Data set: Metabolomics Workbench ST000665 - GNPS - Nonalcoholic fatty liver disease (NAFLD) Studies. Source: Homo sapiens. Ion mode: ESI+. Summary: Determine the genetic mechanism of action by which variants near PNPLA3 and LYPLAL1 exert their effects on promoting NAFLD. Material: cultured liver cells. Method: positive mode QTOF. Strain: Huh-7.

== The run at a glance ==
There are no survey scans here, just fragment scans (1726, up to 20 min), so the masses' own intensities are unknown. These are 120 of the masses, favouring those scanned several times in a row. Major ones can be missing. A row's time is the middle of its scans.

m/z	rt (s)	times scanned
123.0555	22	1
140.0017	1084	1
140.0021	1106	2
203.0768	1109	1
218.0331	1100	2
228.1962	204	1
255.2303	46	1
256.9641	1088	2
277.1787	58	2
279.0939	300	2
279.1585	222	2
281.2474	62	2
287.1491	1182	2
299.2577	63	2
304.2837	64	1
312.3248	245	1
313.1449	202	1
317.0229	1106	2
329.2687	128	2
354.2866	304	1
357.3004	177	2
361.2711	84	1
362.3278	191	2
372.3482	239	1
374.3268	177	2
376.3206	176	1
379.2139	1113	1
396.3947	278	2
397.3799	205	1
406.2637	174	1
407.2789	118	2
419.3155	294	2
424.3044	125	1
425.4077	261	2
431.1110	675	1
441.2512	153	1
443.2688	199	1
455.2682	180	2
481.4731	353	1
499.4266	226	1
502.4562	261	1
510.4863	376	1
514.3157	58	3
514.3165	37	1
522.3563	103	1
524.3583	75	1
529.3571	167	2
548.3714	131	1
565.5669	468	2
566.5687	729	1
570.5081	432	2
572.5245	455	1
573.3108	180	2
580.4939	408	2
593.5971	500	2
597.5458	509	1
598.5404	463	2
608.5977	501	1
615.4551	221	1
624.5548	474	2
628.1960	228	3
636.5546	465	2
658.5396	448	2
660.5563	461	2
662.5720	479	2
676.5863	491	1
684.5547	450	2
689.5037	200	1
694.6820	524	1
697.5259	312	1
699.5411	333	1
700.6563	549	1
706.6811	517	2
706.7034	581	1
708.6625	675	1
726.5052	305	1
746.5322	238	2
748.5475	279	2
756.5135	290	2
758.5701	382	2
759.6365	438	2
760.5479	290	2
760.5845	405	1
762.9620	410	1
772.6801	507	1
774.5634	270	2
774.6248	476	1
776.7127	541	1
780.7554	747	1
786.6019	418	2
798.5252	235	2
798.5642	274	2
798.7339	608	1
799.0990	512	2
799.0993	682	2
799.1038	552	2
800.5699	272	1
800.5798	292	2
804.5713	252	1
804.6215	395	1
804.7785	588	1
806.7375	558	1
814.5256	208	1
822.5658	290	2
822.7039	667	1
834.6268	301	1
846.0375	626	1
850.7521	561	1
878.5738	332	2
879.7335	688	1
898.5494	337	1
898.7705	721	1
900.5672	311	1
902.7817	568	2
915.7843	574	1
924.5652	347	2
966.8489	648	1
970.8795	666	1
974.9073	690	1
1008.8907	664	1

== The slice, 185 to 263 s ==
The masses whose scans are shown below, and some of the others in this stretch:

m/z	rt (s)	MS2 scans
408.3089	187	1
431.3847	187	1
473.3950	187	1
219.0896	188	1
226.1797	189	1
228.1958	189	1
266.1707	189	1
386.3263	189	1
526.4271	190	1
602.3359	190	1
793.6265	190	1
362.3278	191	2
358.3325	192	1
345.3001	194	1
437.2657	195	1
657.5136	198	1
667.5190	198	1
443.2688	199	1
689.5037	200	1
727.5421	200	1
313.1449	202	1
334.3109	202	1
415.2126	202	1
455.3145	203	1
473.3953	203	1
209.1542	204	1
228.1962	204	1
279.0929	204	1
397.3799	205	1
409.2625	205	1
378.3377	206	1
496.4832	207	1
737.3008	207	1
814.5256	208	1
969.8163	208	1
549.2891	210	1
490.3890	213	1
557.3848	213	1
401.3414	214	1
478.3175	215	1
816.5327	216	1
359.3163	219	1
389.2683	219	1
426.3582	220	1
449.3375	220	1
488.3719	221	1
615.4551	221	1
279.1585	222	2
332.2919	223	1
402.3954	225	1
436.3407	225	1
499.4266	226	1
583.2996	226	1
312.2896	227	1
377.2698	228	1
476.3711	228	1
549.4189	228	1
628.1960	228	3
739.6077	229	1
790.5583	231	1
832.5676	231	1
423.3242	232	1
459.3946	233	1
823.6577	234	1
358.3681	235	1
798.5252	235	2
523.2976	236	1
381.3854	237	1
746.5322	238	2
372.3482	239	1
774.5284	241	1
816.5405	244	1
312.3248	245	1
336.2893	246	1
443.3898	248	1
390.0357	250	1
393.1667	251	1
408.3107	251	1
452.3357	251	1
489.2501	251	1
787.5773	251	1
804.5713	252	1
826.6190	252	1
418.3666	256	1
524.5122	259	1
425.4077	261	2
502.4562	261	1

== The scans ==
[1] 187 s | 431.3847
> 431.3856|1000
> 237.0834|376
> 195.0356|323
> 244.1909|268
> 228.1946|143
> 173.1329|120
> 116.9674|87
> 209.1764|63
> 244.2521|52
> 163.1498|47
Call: Small ions: 173.1329 C13H17+. No formula scored well. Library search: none.

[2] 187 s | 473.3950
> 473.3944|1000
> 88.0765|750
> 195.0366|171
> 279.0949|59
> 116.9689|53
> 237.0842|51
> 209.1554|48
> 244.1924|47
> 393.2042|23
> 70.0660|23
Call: Small ions: 88.0765 C4H10NO+. Candidate ion formulas, none certain: C26H53N2O5+, score 0.28. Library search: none.

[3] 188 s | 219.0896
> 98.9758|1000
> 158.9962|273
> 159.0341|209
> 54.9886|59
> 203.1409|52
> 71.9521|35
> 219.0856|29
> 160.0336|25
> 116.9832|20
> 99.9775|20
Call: Likely metal adduct ion. Estimated probability 0.71.

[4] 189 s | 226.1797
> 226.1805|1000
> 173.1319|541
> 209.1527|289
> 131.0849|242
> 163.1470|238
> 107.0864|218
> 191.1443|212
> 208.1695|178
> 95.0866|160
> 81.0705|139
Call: Composition C13H24NO2+; not identified further. Estimated probability 1.00.
Assigned peaks: 81.0705 = C6H9+ loss of C7H15NO2; 95.0866 = C7H11+ loss of C6H13NO2; 107.0864 = C8H11+ loss of C5H13NO2; 131.0849 = C10H11+; 173.1319 = C13H17+ loss of 2 H2O + NH3; 191.1443 = C13H19O+ loss of H2O + NH3; 208.1695 = C13H22NO+ loss of H2O; 209.1527 = C13H21O2+ loss of NH3; 226.1805 = C13H24NO2+ precursor

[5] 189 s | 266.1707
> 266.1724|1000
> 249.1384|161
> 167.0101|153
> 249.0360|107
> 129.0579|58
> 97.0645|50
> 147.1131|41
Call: Ion formula probably C13H25NNaO3+. This ion alone may not settle the call.

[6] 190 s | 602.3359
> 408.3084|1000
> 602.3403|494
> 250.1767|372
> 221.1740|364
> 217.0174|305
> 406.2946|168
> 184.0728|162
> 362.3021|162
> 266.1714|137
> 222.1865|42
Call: Candidate ion formulas, none certain: C30H52NO9S+, score 0.13. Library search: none.

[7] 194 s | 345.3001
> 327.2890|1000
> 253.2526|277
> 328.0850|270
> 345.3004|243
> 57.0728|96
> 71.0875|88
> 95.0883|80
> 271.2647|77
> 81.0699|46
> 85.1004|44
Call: Tentatively the lipid MG 17:0 (C20H40O4, [M+H]+). Estimated probability 0.62.
Assigned peaks: 81.0699 = C6H9+; 85.1004 = C6H13+; 253.2526 = C17H33O+ loss of C3H8O3; 271.2647 = C17H35O2+ loss of C3H6O2; 327.2890 = C20H39O3+ loss of H2O; 345.3004 = C20H41O4+ precursor

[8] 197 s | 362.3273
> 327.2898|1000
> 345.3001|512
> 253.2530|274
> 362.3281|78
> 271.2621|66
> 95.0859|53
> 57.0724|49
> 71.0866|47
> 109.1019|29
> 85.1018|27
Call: Appears at about the same time as scan 7, and together they fit one molecule, C20H40O4, as [M+H]+ there and [M+NH4]+ here. That would make the ion C20H44NO4+.
Assigned peaks: 71.0866 = C5H11+; 95.0859 = C7H11+; 253.2530 = C17H33O+; 271.2621 = C17H35O2+ loss of C3H9NO2; 327.2898 = C20H39O3+ loss of H2O + NH3; 345.3001 = C20H41O4+ loss of NH3; 362.3281 = C20H44NO4+ precursor

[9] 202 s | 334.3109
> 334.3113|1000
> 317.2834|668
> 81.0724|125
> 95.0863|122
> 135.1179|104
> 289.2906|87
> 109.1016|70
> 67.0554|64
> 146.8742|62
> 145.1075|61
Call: Composition C22H40NO+; not identified further. Estimated probability 0.99.
Assigned peaks: 67.0554 = C5H7+; 95.0863 = C7H11+; 109.1016 = C8H13+; 135.1179 = C10H15+ loss of C12H25NO; 289.2906 = C21H37+ loss of CH3NO; 317.2834 = C22H37O+ loss of NH3; 334.3113 = C22H40NO+ precursor

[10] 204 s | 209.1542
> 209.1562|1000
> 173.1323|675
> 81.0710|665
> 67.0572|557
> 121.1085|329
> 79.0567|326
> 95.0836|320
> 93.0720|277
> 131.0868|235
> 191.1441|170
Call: Losses from the precursor: H2O to 191.1441. Small ions: 81.0710 C6H9+. No formula scored well. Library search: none.

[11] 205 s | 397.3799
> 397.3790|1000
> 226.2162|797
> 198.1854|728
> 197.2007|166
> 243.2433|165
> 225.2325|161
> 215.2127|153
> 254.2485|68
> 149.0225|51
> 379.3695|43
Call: C24H49N2O2+; most likely C24H48N2O2 as [M+H]+. No structure assigned. Estimated probability 0.99.
Possible structures for C24H48N2O2 [M+H]+ (probability): CCCCCCCCCCCC(=O)NCCNC(=O)CCCCCCCCC (in silico) 0.21; none of these 0.79
Assigned peaks: 197.2007 = C12H25N2+; 198.1854 = C12H24NO+ loss of C12H25NO; 215.2127 = C12H27N2O+ loss of C12H22O; 225.2325 = C14H29N2+ loss of C10H20O2; 226.2162 = C14H28NO+ loss of C10H21NO; 243.2433 = C14H31N2O+ loss of C10H18O; 254.2485 = C16H32NO+ loss of C8H17NO; 379.3695 = C24H47N2O+ loss of H2O; 397.3790 = C24H49N2O2+ precursor

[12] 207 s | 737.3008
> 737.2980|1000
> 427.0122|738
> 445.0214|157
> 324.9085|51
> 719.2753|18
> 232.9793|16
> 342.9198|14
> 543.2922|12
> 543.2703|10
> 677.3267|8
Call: Candidate ion formulas, none certain: C29H54O19P+, score 0.13. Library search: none.

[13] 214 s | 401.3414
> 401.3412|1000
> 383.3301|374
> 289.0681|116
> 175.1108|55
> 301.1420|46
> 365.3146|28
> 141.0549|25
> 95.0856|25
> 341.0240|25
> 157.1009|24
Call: C27H45O2+; most likely C27H44O2 as [M+H]+. No structure assigned. Estimated probability 0.90.
Possible structures for C27H44O2 [M+H]+ (probability): alfacalcidol, C=C1C(=CC=C2CCCC3(C)C2CCC3C(C)CCCC(C)C)CC(O)CC1O 0.25; 3beta-hydroxy-5-cholesten-26-al, CC(C=O)CCCC(C)C1CCC2C3CC=C4CC(O)CCC4(C)C3CCC12C 0.08; 7-Dehydrocholesterol 5,6-oxide, CC(C)CCCC(C)C1CCC2C3=CC4OC45CC(O)CCC5(C)C3CCC21C 0.08; 7-Oxocholesterol, CC(C)CCCC(C)C1CCC2C3C(=O)C=C4CC(O)CCC4(C)C3CCC12C 0.04; none of these 0.55
Assigned peaks: 95.0856 = C7H11+; 157.1009 = C12H13+; 383.3301 = C27H43O+ loss of H2O; 401.3412 = C27H45O2+ precursor

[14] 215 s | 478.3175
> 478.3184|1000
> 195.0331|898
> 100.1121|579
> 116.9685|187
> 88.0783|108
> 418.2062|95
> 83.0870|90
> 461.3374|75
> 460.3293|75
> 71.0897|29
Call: Small ions: 100.1121 C6H14N+. Candidate ion formulas, none certain: C27H44NO6+, score 0.11. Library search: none.

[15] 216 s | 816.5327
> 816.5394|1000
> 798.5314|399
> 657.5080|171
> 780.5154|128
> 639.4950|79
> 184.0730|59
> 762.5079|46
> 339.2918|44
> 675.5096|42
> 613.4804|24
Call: Ion formula probably C43H79NO11P+. Estimated probability 0.60.
Assigned peaks: 184.0730 = C5H15NO4P+; 339.2918 = C21H39O3+; 762.5079 = C43H73NO8P+ loss of 3 H2O; 780.5154 = C43H75NO9P+ loss of 2 H2O; 798.5314 = C43H77NO10P+ loss of H2O; 816.5394 = C43H79NO11P+ precursor

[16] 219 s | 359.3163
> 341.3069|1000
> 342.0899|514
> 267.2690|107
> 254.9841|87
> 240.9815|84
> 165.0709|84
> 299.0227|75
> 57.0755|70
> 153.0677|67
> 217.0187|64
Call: Tentatively the lipid MG 18:0 (C21H42O4, [M+H]+). This scan alone may not settle the call. Estimated probability 0.60.
Assigned peaks: 267.2690 = C18H35O+ loss of C3H8O3; 341.3069 = C21H41O3+ loss of H2O

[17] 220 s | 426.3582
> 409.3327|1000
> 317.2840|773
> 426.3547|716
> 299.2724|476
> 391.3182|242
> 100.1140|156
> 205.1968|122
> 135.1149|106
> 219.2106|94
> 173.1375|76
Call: Losses from the precursor: NH3 to 409.3327. Candidate ion formulas, none certain: C25H48NO4+, score 0.86. Under C25H48NO4+: fragment formulas: 409.3327 C25H45O4+, 317.2840 C22H37O+, 299.2724 C22H35+, 219.2106 C16H27+, 205.1968 C15H25+. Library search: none.

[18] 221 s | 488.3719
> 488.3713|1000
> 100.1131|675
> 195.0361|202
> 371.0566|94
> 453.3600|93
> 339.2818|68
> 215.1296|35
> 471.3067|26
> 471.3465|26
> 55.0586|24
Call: Small ions: 100.1131 C6H14N+. Candidate ion formulas, none certain: C25H50N3O6+, score 0.11. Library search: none.

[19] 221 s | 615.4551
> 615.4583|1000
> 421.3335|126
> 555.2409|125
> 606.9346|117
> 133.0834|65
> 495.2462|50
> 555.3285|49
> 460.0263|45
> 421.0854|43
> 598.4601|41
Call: No formula scored well. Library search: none.

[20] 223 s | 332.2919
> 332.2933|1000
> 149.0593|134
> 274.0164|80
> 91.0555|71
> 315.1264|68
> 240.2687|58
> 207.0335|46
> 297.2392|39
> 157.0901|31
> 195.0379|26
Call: Composition C20H39NNaO+; not identified further. This ion alone may not settle the call.

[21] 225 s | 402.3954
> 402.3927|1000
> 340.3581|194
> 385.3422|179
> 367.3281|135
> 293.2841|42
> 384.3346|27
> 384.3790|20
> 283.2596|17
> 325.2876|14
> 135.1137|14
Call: C24H52NO3+; most likely C24H51NO3 as [M+H]+. No structure assigned.

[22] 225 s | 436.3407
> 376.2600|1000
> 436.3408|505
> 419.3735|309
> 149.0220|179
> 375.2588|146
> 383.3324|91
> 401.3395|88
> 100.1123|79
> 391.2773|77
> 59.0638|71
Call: Ion formula probably C26H46NO4+. This scan alone may not settle the call. Estimated probability 0.66.
Possible structures for C26H42O4 [M+NH4]+ (probability): Diisononyl phthalate, CC(C)CCCCCCOC(=O)c1ccccc1C(=O)OCCCCCCC(C)C 0.17; Dinonyl phthalate, CCCCCCCCCOC(=O)c1ccccc1C(=O)OCCCCCCCCC 0.04; none of these 0.79
Assigned peaks: 100.1123 = C6H14N+; 376.2600 = C23H36O4+•; 436.3408 = C26H46NO4+ precursor

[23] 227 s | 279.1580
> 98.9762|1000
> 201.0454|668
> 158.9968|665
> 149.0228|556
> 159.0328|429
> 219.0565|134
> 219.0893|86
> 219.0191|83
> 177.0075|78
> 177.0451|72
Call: Probably not a sample metabolite as such: calcium adduct ion, CaC10H27N2O4+. Estimated probability 0.73.

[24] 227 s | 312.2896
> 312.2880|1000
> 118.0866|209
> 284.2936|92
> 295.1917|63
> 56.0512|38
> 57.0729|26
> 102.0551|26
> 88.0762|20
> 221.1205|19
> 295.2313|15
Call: Composition C19H38NO2+; not identified further. Estimated probability 0.98.
Assigned peaks: 88.0762 = C4H10NO+; 102.0551 = C4H8NO2+; 118.0866 = C5H12NO2+ loss of C14H26; 284.2936 = C18H38NO+ loss of CO; 312.2880 = C19H38NO2+ precursor

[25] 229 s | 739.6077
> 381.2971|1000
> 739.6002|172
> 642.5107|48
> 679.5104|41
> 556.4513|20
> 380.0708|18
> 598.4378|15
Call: Probably MG 18:0, C21H42O4, as [2M+Na]+. This ion alone may not settle the call. Estimated probability 0.72.
Assigned peaks: 381.2971 = C21H42NaO4+; 739.6002 = C42H84NaO8+ precursor

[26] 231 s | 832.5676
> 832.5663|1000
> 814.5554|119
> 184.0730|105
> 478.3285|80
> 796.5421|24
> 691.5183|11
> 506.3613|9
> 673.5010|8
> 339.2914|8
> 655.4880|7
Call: C44H83NO11P+; most likely C44H82NO11P as [M+H]+. No structure assigned. Estimated probability 0.79. Likely class: Glycerophospholipids.
Possible structures for C44H82NO11P [M+H]+ (probability): p-isopgf2-pc, CCCCCCCCCCCCCCCC(=O)OCC(COP(=O)([O-])OCC[N+](C)(C)C)OC(=O)CCCC=CCC1C(O)CC(O)C1C=CC(O)CCCCC 0.12; CCCCCCCCCCCCCCCC(=O)OC(COC(=O)CCCCCCC1C(O)CC(=O)C1C=CC(O)CCCCC)COP(=O)([O-])OCC[N+](C)(C)C 0.04; none of these 0.84
Assigned peaks: 184.0730 = C5H15NO4P+; 339.2914 = C21H39O3+; 478.3285 = C24H49NO6P+; 506.3613 = C26H53NO6P+; 691.5183 = C41H71O8+; 814.5554 = C44H81NO10P+ loss of H2O; 832.5663 = C44H83NO11P+ precursor

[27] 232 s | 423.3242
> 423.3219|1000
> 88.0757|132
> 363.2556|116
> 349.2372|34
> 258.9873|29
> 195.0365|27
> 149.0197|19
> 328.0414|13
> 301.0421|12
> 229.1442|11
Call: Ion formula probably C27H44NaO2+. This ion alone may not settle the call.

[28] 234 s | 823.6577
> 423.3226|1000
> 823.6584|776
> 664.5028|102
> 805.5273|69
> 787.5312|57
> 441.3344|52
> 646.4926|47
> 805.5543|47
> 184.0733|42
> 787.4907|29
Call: Ion formula probably C54H88NaO4+. Estimated probability 0.81.
Assigned peaks: 423.3226 = C27H44NaO2+; 823.6584 = C54H88NaO4+ precursor

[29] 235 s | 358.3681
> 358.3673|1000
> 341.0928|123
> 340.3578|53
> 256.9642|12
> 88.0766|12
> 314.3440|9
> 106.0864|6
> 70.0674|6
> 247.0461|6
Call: Ion formula probably C22H48NO2+. The call may need more than this one scan.

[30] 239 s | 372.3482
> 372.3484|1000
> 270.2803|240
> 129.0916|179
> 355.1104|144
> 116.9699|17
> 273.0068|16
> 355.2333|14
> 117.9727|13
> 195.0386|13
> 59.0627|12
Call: Ion formula probably C22H46NO3+. The call may need more than this one scan. Estimated probability 0.66.
Assigned peaks: 129.0916 = C7H13O2+; 270.2803 = C17H36NO+ loss of C5H10O2; 372.3484 = C22H46NO3+ precursor

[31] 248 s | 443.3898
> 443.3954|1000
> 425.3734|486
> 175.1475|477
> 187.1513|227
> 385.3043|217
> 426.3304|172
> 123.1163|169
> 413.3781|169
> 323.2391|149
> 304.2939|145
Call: No formula scored well. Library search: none.

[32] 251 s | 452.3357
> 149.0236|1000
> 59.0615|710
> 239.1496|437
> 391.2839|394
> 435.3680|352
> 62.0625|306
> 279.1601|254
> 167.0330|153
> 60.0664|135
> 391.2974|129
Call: Ion formula probably C26H46NO5+.

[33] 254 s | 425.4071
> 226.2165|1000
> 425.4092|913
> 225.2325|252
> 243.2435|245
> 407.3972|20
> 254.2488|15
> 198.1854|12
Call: C26H53N2O2+; most likely C26H52N2O2 as [M+H]+. No structure assigned. Estimated probability 0.98. Likely class: Fatty Acyls.
Possible structures for C26H52N2O2 [M+H]+ (probability): N-[2-(dodecanoylamino)ethyl]dodecanamide, CCCCCCCCCCCC(=O)NCCNC(=O)CCCCCCCCCCC 0.48; 14-(dodecanoylamino)tetradecanamide, CCCCCCCCCCCC(=O)NCCCCCCCCCCCCCC(N)=O 0.03; none of these 0.49
Assigned peaks: 225.2325 = C14H29N2+; 226.2165 = C14H28NO+ loss of C12H25NO; 243.2435 = C14H31N2O+ loss of C12H22O; 425.4092 = C26H53N2O2+ precursor

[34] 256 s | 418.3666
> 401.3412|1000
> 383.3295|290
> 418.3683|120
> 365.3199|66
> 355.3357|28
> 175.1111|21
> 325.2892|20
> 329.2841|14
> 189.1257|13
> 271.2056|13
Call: Composition C27H48NO2+; not identified further. Estimated probability 1.00. Likely class: Steroids and steroid derivatives.
Assigned peaks: 365.3199 = C27H41+ loss of 2 H2O + NH3; 383.3295 = C27H43O+ loss of H2O + NH3; 401.3412 = C27H45O2+ loss of NH3; 418.3683 = C27H48NO2+ precursor

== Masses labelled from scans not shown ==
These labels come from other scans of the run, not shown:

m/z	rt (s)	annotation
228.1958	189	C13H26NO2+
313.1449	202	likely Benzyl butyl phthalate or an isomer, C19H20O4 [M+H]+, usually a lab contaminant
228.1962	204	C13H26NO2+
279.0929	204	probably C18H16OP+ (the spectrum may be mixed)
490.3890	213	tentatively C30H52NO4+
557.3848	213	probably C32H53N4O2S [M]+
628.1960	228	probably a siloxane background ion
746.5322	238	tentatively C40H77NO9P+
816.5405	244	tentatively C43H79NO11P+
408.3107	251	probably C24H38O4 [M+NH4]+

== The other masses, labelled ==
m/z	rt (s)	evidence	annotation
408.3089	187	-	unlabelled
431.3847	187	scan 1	unlabelled
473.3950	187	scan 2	unlabelled
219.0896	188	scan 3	probably a metal adduct ion
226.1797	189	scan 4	C13H24NO2+
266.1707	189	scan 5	tentatively C13H25NNaO3+
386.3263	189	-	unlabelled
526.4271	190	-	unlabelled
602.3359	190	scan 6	unlabelled
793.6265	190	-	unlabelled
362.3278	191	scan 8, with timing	probably [M+NH4]+ of the molecule that gives 345.3001 (tentatively MG 17:0)
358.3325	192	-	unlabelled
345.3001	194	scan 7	tentatively MG 17:0, C20H40O4 [M+H]+
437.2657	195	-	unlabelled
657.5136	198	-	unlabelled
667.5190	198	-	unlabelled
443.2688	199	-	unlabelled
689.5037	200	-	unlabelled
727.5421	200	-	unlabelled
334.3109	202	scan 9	C22H40NO+
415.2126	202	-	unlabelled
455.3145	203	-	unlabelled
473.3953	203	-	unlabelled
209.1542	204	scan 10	unlabelled
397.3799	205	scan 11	probably C24H48N2O2 [M+H]+
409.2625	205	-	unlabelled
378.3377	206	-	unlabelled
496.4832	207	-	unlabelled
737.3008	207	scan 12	unlabelled
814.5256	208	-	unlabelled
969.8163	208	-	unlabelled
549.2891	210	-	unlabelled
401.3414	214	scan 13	probably C27H44O2 [M+H]+
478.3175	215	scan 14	unlabelled
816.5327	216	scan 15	tentatively C43H79NO11P+
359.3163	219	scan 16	tentatively MG 18:0, C21H42O4 [M+H]+
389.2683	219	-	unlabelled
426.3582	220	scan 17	unlabelled
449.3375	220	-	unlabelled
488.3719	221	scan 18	unlabelled
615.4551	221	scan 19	unlabelled
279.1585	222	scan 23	probably a calcium adduct ion
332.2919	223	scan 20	probably C20H39NNaO+
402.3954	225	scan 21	probably C24H51NO3 [M+H]+
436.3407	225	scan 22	tentatively C26H46NO4+
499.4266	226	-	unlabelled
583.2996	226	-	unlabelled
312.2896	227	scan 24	C19H38NO2+
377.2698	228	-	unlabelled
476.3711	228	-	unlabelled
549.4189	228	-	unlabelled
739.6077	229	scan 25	likely MG 18:0, C21H42O4 [2M+Na]+
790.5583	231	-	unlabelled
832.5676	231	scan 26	probably C44H82NO11P [M+H]+
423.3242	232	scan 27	tentatively C27H44NaO2+
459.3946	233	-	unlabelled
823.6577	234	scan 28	tentatively C54H88NaO4+
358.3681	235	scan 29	tentatively C22H48NO2+
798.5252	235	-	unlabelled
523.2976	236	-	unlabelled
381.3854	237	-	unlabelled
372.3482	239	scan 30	tentatively C22H46NO3+
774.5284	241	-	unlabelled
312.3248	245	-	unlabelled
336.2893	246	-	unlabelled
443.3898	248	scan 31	unlabelled
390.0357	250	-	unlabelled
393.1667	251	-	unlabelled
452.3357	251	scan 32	tentatively C26H46NO5+
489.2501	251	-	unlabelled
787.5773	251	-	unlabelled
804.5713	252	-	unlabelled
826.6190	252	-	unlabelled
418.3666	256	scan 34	C27H48NO2+
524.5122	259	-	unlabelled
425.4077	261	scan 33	probably C26H52N2O2 [M+H]+
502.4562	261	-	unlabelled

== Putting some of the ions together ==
- At 194 s, 2 masses probably come from one molecule, tentatively MG 17:0 (C20H40O4): 345.3001 [M+H]+ and 362.3278 [M+NH4]+.